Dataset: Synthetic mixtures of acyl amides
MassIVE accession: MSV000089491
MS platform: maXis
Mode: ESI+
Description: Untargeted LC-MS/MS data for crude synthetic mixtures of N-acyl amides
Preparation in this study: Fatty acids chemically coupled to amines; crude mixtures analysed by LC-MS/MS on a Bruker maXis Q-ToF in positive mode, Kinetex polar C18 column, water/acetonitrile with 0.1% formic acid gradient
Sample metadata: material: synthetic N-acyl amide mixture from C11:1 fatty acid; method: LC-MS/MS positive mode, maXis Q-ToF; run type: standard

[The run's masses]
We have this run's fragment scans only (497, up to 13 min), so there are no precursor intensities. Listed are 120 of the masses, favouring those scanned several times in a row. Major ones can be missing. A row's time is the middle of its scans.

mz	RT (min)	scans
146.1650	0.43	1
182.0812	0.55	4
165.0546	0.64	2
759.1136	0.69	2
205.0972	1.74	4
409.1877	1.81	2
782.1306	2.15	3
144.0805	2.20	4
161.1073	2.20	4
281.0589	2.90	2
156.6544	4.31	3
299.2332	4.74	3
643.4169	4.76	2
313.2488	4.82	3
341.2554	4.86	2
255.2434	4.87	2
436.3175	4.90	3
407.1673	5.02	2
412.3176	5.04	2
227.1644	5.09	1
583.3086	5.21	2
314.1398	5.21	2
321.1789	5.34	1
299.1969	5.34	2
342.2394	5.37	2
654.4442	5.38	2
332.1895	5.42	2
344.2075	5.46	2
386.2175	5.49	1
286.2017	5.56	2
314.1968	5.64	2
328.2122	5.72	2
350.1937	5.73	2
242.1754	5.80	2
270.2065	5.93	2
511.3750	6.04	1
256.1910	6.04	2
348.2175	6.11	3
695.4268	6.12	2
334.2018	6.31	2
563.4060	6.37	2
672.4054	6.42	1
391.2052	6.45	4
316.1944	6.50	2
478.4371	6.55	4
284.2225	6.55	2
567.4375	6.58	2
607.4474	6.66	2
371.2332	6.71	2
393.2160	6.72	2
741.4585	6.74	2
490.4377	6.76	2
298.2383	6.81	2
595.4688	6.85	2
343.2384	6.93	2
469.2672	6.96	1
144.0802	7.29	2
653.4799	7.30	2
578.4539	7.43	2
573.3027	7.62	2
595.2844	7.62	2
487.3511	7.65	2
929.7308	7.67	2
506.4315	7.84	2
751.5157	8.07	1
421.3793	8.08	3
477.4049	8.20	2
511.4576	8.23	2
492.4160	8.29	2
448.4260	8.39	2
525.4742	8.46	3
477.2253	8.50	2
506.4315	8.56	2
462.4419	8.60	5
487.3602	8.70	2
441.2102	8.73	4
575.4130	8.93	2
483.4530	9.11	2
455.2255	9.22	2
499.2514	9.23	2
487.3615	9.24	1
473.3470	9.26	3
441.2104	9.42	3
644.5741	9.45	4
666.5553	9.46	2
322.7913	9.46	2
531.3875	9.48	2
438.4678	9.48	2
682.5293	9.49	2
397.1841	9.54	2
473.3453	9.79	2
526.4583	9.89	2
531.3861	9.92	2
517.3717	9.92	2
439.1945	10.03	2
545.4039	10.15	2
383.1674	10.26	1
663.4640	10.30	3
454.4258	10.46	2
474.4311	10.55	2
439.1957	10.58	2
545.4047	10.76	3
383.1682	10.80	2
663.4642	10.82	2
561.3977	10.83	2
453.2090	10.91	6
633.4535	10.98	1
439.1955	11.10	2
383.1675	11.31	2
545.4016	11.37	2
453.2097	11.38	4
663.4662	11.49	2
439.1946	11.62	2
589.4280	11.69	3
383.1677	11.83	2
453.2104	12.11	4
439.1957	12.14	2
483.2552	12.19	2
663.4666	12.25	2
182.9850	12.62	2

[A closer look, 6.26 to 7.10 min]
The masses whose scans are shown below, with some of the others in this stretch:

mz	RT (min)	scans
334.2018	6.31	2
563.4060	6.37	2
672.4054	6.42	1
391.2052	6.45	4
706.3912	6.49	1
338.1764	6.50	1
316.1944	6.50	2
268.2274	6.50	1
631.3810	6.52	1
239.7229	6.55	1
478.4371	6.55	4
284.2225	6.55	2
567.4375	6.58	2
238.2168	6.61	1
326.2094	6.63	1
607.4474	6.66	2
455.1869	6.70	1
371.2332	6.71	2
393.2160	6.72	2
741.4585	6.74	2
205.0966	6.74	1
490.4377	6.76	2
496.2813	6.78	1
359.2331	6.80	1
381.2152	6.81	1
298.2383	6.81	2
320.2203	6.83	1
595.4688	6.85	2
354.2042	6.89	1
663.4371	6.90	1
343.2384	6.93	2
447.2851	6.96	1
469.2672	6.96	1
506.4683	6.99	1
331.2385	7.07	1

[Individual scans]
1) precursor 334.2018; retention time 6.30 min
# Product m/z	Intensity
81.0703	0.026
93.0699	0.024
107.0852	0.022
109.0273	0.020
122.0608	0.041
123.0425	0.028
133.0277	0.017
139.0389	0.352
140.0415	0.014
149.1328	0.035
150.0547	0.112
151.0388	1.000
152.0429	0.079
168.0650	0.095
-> Ion formula probably C19H28NO4+.
Fragment ions:
  168.0650 = C8H10NO3+
  151.0388 = C8H7O3+
  150.0547 = C8H8NO2+
  139.0389 = C7H7O3+
  122.0608 = C7H8NO+

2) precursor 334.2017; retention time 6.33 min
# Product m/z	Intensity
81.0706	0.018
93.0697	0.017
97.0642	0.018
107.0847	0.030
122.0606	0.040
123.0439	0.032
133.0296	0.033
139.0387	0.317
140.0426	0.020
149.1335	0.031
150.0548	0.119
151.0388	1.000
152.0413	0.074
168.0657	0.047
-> Ion formula probably C19H28NO4+.
Fragment ions:
  168.0657 = C8H10NO3+
  151.0388 = C8H7O3+
  150.0548 = C8H8NO2+
  139.0387 = C7H7O3+
  122.0606 = C7H8NO+

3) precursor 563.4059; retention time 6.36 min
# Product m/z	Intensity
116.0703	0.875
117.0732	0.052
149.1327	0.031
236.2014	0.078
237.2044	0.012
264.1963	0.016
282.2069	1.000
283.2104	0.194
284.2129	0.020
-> Composition C32H55N2O6+; not identified further. Likely class: Carboxylic acids and derivatives.
Fragment ions:
  282.2069 = C16H28NO3+
  236.2014 = C15H26NO+
  116.0703 = C5H10NO2+

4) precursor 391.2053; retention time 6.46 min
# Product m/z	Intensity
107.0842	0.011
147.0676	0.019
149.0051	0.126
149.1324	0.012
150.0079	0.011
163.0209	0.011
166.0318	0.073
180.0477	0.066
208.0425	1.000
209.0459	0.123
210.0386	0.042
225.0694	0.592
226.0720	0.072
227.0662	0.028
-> Ranked ion formulas (unconfirmed): C21H31N2O3S+, score 0.51. Top candidate: [M+H]+ of C21H30N2O3S. If C21H31N2O3S+: peaks explained: 225.0694 C10H13N2O2S+, 208.0425 C10H10NO2S+, 180.0477 C9H10NOS+, 166.0318 C8H8NOS+, 149.0051 C8H5OS+.

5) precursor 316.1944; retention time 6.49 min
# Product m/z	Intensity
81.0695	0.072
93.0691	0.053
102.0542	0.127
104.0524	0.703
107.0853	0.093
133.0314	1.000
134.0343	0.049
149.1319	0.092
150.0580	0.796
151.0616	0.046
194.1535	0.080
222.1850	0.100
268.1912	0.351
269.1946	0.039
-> C16H29NO3S, seen as [M+H]+: FA 11:1 amide of methionine. Class: N-acyl amide.
Fragment ions:
  268.1912 = C15H26NO3+ (loss of CH4S)
  222.1850 = C14H24NO+ (loss of C2H6O2S)
  194.1535 = C12H20NO+
  150.0580 = C5H12NO2S+
  149.1319 = C11H17+
  133.0314 = C5H9O2S+
  107.0853 = C8H11+
  104.0524 = C4H10NS+
  102.0542 = C4H8NO2+
  93.0691 = C7H9+
  81.0695 = C6H9+

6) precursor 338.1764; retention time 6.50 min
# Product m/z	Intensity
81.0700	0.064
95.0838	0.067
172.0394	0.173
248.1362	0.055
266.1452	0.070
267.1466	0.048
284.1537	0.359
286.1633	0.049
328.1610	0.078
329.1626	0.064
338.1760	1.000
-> Elutes with scan 5, and together they fit one molecule, C16H29NO3S, as [M+H]+ there and [M+Na]+ here. So this ion is probably C16H29NNaO3S+.

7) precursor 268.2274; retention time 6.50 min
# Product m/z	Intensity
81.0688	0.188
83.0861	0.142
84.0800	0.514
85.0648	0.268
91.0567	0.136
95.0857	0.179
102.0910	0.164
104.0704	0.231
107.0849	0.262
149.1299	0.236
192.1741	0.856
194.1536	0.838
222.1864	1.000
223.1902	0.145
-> Ion formula probably C16H30NO2+.
Fragment ions:
  194.1536 = C12H20NO+ (loss of C4H10O)
  192.1741 = C13H22N+ (loss of C3H8O2)
  107.0849 = C8H11+
  104.0704 = C4H10NO2+
  102.0910 = C5H12NO+
  95.0857 = C7H11+
  85.0648 = C5H9O+
  84.0800 = C5H10N+
  83.0861 = C6H11+
  81.0688 = C6H9+

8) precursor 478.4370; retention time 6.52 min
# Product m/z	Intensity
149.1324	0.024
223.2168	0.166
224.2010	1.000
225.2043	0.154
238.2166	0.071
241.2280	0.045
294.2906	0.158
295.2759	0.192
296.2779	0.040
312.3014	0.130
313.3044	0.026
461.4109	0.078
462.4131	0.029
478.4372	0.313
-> C29H56N3O2+; most likely C29H55N3O2 as [M+H]+. No structure assigned. Likely class: Fatty Acyls.
Fragment ions:
  478.4372 = C29H56N3O2+ (precursor)
  461.4109 = C29H53N2O2+ (loss of NH3)
  312.3014 = C18H38N3O+
  294.2906 = C18H36N3+
  241.2280 = C14H29N2O+
  238.2166 = C15H28NO+
  224.2010 = C14H26NO+
  223.2168 = C14H27N2+
Chance of each structure for C29H55N3O2 [M+H]+:
  C=CCCCCCCCCC(=O)NCCCCNCCCNC(=O)CCCCCCCCC=C (in silico) 0.18
  not listed 0.82

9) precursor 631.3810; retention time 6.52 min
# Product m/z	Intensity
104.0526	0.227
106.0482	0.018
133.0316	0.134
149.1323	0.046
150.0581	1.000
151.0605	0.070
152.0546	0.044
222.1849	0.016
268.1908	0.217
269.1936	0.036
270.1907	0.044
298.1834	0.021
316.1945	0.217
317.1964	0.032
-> Elutes with scan 5, and the two masses fit one molecule, C16H29NO3S, as [M+H]+ there and [2M+H]+ here. Tentatively the lipid FA 11:1 amide of methionine (C16H29NO3S, [2M+H]+). Another ion of the same compound would help confirm this.
Fragment ions:
  316.1945 = C16H30NO3S+
  268.1908 = C15H26NO3+
  152.0546 = C4H10NO5+
  150.0581 = C5H12NO2S+
  149.1323 = C11H17+
  133.0316 = C5H9O2S+
  104.0526 = C4H10NS+

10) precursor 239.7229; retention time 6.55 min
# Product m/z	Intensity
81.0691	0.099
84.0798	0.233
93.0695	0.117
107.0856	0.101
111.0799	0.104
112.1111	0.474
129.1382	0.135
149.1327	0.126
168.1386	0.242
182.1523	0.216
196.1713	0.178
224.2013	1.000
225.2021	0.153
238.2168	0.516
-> Unknown.

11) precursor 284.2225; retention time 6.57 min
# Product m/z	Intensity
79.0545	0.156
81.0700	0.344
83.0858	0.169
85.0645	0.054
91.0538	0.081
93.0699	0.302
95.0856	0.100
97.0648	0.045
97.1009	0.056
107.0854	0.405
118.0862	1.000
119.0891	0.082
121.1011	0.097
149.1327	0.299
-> Composition C16H30NO3+; not identified further. Likely class: Carboxylic acids and derivatives. Possibly formed in the source.
Fragment ions:
  149.1327 = C11H17+
  121.1011 = C9H13+
  118.0862 = C5H12NO2+
  107.0854 = C8H11+
  97.1009 = C7H13+
  97.0648 = C6H9O+
  95.0856 = C7H11+
  93.0699 = C7H9+
  91.0538 = C7H7+
  85.0645 = C5H9O+
  83.0858 = C6H11+
  81.0700 = C6H9+
  79.0545 = C6H7+

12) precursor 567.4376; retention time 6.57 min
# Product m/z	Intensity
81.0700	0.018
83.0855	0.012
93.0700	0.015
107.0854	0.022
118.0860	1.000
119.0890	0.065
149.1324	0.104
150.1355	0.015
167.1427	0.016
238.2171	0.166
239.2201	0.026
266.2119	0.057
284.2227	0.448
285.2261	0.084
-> Composition C32H59N2O6+; not identified further. Likely class: Carboxylic acids and derivatives.
Fragment ions:
  284.2227 = C16H30NO3+
  266.2119 = C16H28NO2+
  238.2171 = C15H28NO+
  149.1324 = C11H17+
  118.0860 = C5H12NO2+

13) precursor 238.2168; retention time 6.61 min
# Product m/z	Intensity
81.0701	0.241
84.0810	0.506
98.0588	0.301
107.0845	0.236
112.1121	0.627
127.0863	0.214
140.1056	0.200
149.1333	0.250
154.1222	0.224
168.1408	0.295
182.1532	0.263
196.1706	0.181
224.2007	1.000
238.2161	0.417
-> Composition C15H28NO+; not identified further. Possibly formed in the source.
Fragment ions:
  238.2161 = C15H28NO+ (precursor)
  224.2007 = C14H26NO+ (loss of CH2)
  182.1532 = C11H20NO+ (loss of C4H8)
  154.1222 = C9H16NO+ (loss of C6H12)
  112.1121 = C7H14N+
  107.0845 = C8H11+
  84.0810 = C5H10N+
  81.0701 = C6H9+

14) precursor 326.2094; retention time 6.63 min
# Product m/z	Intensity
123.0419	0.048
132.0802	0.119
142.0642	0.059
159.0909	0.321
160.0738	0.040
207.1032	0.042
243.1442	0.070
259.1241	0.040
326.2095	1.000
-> Low-mass fragments fit 142.0642 C10H8N+, 132.0802 C9H10N+.

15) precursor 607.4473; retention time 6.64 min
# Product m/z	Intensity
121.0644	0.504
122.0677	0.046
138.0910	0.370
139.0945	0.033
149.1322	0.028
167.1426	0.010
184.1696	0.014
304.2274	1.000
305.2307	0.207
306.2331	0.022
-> Composition C38H59N2O4+; not identified further.
Fragment ions:
  304.2274 = C19H30NO2+
  138.0910 = C8H12NO+
  121.0644 = C8H9O+

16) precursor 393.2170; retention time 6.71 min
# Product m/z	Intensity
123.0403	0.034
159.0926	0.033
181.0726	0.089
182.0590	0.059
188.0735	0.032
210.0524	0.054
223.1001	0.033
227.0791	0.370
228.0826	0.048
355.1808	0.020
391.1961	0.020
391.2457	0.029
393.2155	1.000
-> C22H30N2NaO3+; most likely C22H30N2O3 as [M+Na]+. No structure assigned. Likely class: Carboxylic acids and derivatives.
Fragment ions:
  393.2155 = C22H30N2NaO3+ (precursor)
  227.0791 = C11H12N2NaO2+
  210.0524 = C11H9NNaO2+
  182.0590 = C12H8NO+
  181.0726 = C10H10N2Na+

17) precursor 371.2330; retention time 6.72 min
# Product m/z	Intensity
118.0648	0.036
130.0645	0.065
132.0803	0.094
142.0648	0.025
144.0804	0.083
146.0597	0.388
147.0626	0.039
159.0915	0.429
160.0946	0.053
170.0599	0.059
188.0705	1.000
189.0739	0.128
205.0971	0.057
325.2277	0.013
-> Elutes with scan 16, and the two masses fit one molecule, C22H30N2O3, as [M+Na]+ there and [M+H]+ here. The ion is then C22H31N2O3+.
Fragment ions:
  205.0971 = C11H13N2O2+
  188.0705 = C11H10NO2+
  170.0599 = C11H8NO+
  159.0915 = C10H11N2+
  146.0597 = C9H8NO+
  144.0804 = C10H10N+
  132.0803 = C9H10N+
  130.0645 = C9H8N+

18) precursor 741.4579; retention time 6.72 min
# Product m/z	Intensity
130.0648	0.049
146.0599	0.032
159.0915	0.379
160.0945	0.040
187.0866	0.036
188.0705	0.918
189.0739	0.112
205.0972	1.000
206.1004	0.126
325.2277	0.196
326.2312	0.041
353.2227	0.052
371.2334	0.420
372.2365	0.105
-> Elutes with scan 16, and together they fit one molecule, C22H30N2O3, as [M+Na]+ there and [2M+H]+ here. That would make the ion C44H61N4O6+.
Fragment ions:
  371.2334 = C22H31N2O3+
  353.2227 = C22H29N2O2+
  325.2277 = C21H29N2O+
  205.0972 = C11H13N2O2+
  188.0705 = C11H10NO2+
  159.0915 = C10H11N2+
  130.0648 = C9H8N+

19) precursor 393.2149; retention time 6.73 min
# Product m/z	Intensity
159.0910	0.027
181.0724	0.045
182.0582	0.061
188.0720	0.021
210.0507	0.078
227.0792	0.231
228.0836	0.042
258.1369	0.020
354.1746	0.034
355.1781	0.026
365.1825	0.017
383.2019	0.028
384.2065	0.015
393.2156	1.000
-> C22H30N2NaO3+; most likely C22H30N2O3 as [M+Na]+. No structure assigned. Likely class: Carboxylic acids and derivatives. Another ion of the same compound would help confirm this.
Fragment ions:
  393.2156 = C22H30N2NaO3+ (precursor)
  365.1825 = C20H26N2NaO3+ (loss of C2H4)
  227.0792 = C11H12N2NaO2+
  182.0582 = C10H9NNaO+
  181.0724 = C10H10N2Na+
  159.0910 = C10H11N2+

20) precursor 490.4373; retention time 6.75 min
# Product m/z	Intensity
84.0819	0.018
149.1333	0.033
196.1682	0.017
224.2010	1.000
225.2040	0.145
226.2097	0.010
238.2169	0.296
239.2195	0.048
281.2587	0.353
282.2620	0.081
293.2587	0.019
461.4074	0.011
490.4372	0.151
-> Ranked ion formulas (unconfirmed): C30H56N3O2+, score 0.67. Top candidate: [M+H]+ of C30H55N3O2. If C30H56N3O2+: assigned product ions: 281.2587 C17H33N2O+, 238.2169 C15H28NO+, 224.2010 C14H26NO+.

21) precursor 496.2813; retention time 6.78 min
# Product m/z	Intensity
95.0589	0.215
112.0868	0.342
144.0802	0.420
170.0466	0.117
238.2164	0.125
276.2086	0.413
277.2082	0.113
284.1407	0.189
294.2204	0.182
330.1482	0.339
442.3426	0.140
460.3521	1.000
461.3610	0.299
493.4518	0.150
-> Low-mass fragments fit 144.0802 C10H10N+, 112.0868 C5H10N3+.

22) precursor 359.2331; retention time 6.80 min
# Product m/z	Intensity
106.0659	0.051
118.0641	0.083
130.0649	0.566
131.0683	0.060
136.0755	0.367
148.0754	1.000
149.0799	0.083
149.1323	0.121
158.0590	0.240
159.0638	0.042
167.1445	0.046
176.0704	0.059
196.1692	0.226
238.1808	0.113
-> Ion formula probably C21H31N2O3+.
Fragment ions:
  238.1808 = C14H24NO2+
  196.1692 = C12H22NO+
  176.0704 = C10H10NO2+
  158.0590 = C10H8NO+
  149.1323 = C11H17+
  148.0754 = C9H10NO+
  136.0755 = C8H10NO+
  130.0649 = C9H8N+
  118.0641 = C8H8N+

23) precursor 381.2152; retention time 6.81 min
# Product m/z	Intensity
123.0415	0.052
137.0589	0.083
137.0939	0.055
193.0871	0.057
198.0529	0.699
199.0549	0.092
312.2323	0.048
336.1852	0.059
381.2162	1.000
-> Tentatively C10:0 N-Acyl Tryptophan, CCCCCCCCCC(=O)NC(Cc1c[nH]c2ccccc12)C(=O)O or a related isomer (C21H30N2O3, [M+Na]+). This scan alone may not settle the call.
Fragment ions:
  381.2162 = C21H30N2NaO3+ (precursor)
  312.2323 = C21H30NO+ (loss of NNaO2)
  198.0529 = C10H9NNaO2+
  137.0939 = C7H14NaO+
  137.0589 = C8H9O2+
Chance of each structure for C21H30N2O3 [M+Na]+:
  C10:0 N-Acyl Tryptophan, CCCCCCCCCC(=O)NC(Cc1c[nH]c2ccccc12)C(=O)O 0.40
  not listed 0.60

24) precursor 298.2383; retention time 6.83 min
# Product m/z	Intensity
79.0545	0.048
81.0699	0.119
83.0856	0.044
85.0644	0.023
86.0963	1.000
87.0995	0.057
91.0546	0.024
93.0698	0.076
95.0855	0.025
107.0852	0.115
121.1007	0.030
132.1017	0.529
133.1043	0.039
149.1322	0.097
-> Composition C17H32NO3+; not identified further. Likely class: Carboxylic acids and derivatives. Possibly formed in the source.
Fragment ions:
  149.1322 = C11H17+
  132.1017 = C6H14NO2+
  107.0852 = C8H11+
  93.0698 = C7H9+
  86.0963 = C5H12N+
  83.0856 = C6H11+
  81.0699 = C6H9+
  79.0545 = C6H7+

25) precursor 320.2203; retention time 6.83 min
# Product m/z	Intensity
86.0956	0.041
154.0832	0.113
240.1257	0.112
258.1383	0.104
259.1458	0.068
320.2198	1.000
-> Composition C17H31NNaO3+; not identified further. Another ion of the same compound would help confirm this.

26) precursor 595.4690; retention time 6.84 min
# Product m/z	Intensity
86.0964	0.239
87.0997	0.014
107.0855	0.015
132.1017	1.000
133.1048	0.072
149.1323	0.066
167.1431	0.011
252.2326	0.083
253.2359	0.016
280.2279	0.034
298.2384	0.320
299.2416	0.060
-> Composition C34H63N2O6+; not identified further. Likely class: Carboxylic acids and derivatives.
Fragment ions:
  298.2384 = C17H32NO3+
  252.2326 = C16H30NO+
  149.1323 = C11H17+
  132.1017 = C6H14NO2+
  86.0964 = C5H12N+

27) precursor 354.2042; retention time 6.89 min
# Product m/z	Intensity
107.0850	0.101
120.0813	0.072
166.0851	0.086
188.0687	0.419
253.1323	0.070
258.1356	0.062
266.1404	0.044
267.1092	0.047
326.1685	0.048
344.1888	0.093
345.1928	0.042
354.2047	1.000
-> Tentatively the lipid FA 11:1 amide of phenylalanine (C20H29NO3, [M+Na]+).
Fragment ions:
  354.2047 = C20H29NNaO3+ (precursor)
  188.0687 = C9H11NNaO2+
  166.0851 = C9H12NO2+
  120.0813 = C8H10N+
  107.0850 = C8H11+

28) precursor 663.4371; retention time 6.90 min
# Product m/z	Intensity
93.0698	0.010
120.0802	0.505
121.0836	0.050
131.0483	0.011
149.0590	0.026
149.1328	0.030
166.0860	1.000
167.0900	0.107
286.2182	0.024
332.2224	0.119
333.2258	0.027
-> Ion formula probably C40H59N2O6+.
Fragment ions:
  332.2224 = C20H30NO3+
  166.0860 = C9H12NO2+
  120.0802 = C8H10N+

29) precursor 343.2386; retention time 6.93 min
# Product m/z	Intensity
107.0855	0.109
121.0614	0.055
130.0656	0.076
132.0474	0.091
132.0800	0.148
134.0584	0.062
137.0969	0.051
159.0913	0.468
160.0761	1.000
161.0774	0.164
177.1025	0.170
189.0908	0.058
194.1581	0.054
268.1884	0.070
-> C21H31N2O2+; most likely C21H30N2O2 as [M+H]+. No structure assigned. Likely class: Indoles and derivatives.
Fragment ions:
  189.0908 = C12H13O2+
  177.1025 = C10H13N2O+
  160.0761 = C10H10NO+
  159.0913 = C10H11N2+
  132.0800 = C9H10N+
  130.0656 = C9H8N+
  107.0855 = C8H11+

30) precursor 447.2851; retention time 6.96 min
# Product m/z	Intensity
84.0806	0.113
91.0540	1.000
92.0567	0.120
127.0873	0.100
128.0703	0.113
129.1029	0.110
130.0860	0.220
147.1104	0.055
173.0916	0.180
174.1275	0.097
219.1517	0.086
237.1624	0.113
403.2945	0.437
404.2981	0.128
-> C25H39N2O5+; most likely C25H38N2O5 as [M+H]+. No structure assigned.
Fragment ions:
  403.2945 = C24H39N2O3+ (loss of CO2)
  237.1624 = C18H21+
  174.1275 = C12H16N+
  173.0916 = C7H13N2O3+
  130.0860 = C6H12NO2+
  129.1029 = C6H13N2O+
  128.0703 = C6H10NO2+
  127.0873 = C6H11N2O+
  91.0540 = C7H7+
  84.0806 = C5H10N+

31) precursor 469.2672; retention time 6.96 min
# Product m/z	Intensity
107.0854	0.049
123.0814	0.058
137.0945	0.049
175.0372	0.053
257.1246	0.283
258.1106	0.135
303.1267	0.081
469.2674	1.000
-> Appears at about the same time as scan 30, and the two masses fit one molecule, C25H38N2O5, as [M+H]+ there and [M+Na]+ here. So this ion is probably C25H38N2NaO5+.
Fragment ions:
  469.2674 = C25H38N2NaO5+ (precursor)
  258.1106 = C13H17NNaO3+
  257.1246 = C13H18N2NaO2+
  107.0854 = C8H11+

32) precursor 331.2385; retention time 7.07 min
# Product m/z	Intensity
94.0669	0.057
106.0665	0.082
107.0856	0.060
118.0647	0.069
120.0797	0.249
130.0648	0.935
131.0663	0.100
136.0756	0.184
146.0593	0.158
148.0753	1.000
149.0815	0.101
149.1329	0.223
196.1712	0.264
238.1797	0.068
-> Ion formula probably C20H31N2O2+.
Fragment ions:
  238.1797 = C14H24NO2+ (loss of C6H7N)
  149.1329 = C11H17+
  148.0753 = C9H10NO+
  146.0593 = C9H8NO+
  136.0756 = C8H10NO+
  130.0648 = C9H8N+
  120.0797 = C8H10N+
  118.0647 = C8H8N+
  107.0856 = C8H11+

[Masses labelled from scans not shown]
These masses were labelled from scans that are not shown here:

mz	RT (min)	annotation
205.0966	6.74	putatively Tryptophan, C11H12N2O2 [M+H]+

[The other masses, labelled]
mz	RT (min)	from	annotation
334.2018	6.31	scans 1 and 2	tentatively C19H28NO4+
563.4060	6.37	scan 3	C32H55N2O6+
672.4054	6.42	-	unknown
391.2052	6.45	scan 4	unknown
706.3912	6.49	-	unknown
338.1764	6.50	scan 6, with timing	probably [M+Na]+ of the molecule that gives 316.1944 (putatively FA 11:1 amide of methionine)
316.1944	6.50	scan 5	putatively FA 11:1 amide of methionine, C16H29NO3S [M+H]+
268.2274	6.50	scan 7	tentatively C16H30NO2+
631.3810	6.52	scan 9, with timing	probably [2M+H]+ of the molecule that gives 316.1944 (putatively FA 11:1 amide of methionine)
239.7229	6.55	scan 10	unknown
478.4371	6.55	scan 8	probably C29H55N3O2 [M+H]+
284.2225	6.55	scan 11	C16H30NO3+
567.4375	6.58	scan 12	C32H59N2O6+
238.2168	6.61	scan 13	C15H28NO+
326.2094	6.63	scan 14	unknown
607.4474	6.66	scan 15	C38H59N2O4+
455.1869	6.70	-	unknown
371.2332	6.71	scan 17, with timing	probably [M+H]+ of the molecule that gives 393.2160 (C22H30N2O3)
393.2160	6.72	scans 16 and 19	probably C22H30N2O3 [M+Na]+
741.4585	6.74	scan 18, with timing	probably [2M+H]+ of the molecule that gives 393.2160 (C22H30N2O3)
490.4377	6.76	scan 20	unknown
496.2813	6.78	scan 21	unknown
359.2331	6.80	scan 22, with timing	probably [M+H]+ of the molecule that gives 381.2152 (tentatively C10:0 N-Acyl Tryptophan or an isomer)
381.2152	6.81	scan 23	tentatively C10:0 N-Acyl Tryptophan or an isomer, C21H30N2O3 [M+Na]+
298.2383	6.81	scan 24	C17H32NO3+
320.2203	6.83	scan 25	probably C17H31NNaO3+
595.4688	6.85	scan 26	C34H63N2O6+
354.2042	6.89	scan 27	tentatively FA 11:1 amide of phenylalanine, C20H29NO3 [M+Na]+
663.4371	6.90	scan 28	tentatively C40H59N2O6+
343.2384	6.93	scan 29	probably C21H30N2O2 [M+H]+
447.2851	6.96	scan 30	probably C25H38N2O5 [M+H]+
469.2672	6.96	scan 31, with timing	probably [M+Na]+ of the molecule that gives 447.2851 (C25H38N2O5)
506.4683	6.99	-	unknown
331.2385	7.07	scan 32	tentatively C20H31N2O2+

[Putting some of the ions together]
- At 6.50 min, 3 masses probably come from one molecule, putatively FA 11:1 amide of methionine (C16H29NO3S): 316.1944 [M+H]+, 338.1764 [M+Na]+ and 631.3810 [2M+H]+.
- At 6.72 min, 3 masses probably come from one molecule, C22H30N2O3: 393.2160 [M+Na]+, 371.2332 [M+H]+ and 741.4585 [2M+H]+.
- At 6.81 min, 2 masses probably come from one molecule, tentatively C10:0 N-Acyl Tryptophan or an isomer (C21H30N2O3): 381.2152 [M+Na]+ and 359.2331 [M+H]+.
- At 6.96 min, 2 masses probably come from one molecule, C25H38N2O5: 447.2851 [M+H]+ and 469.2672 [M+Na]+.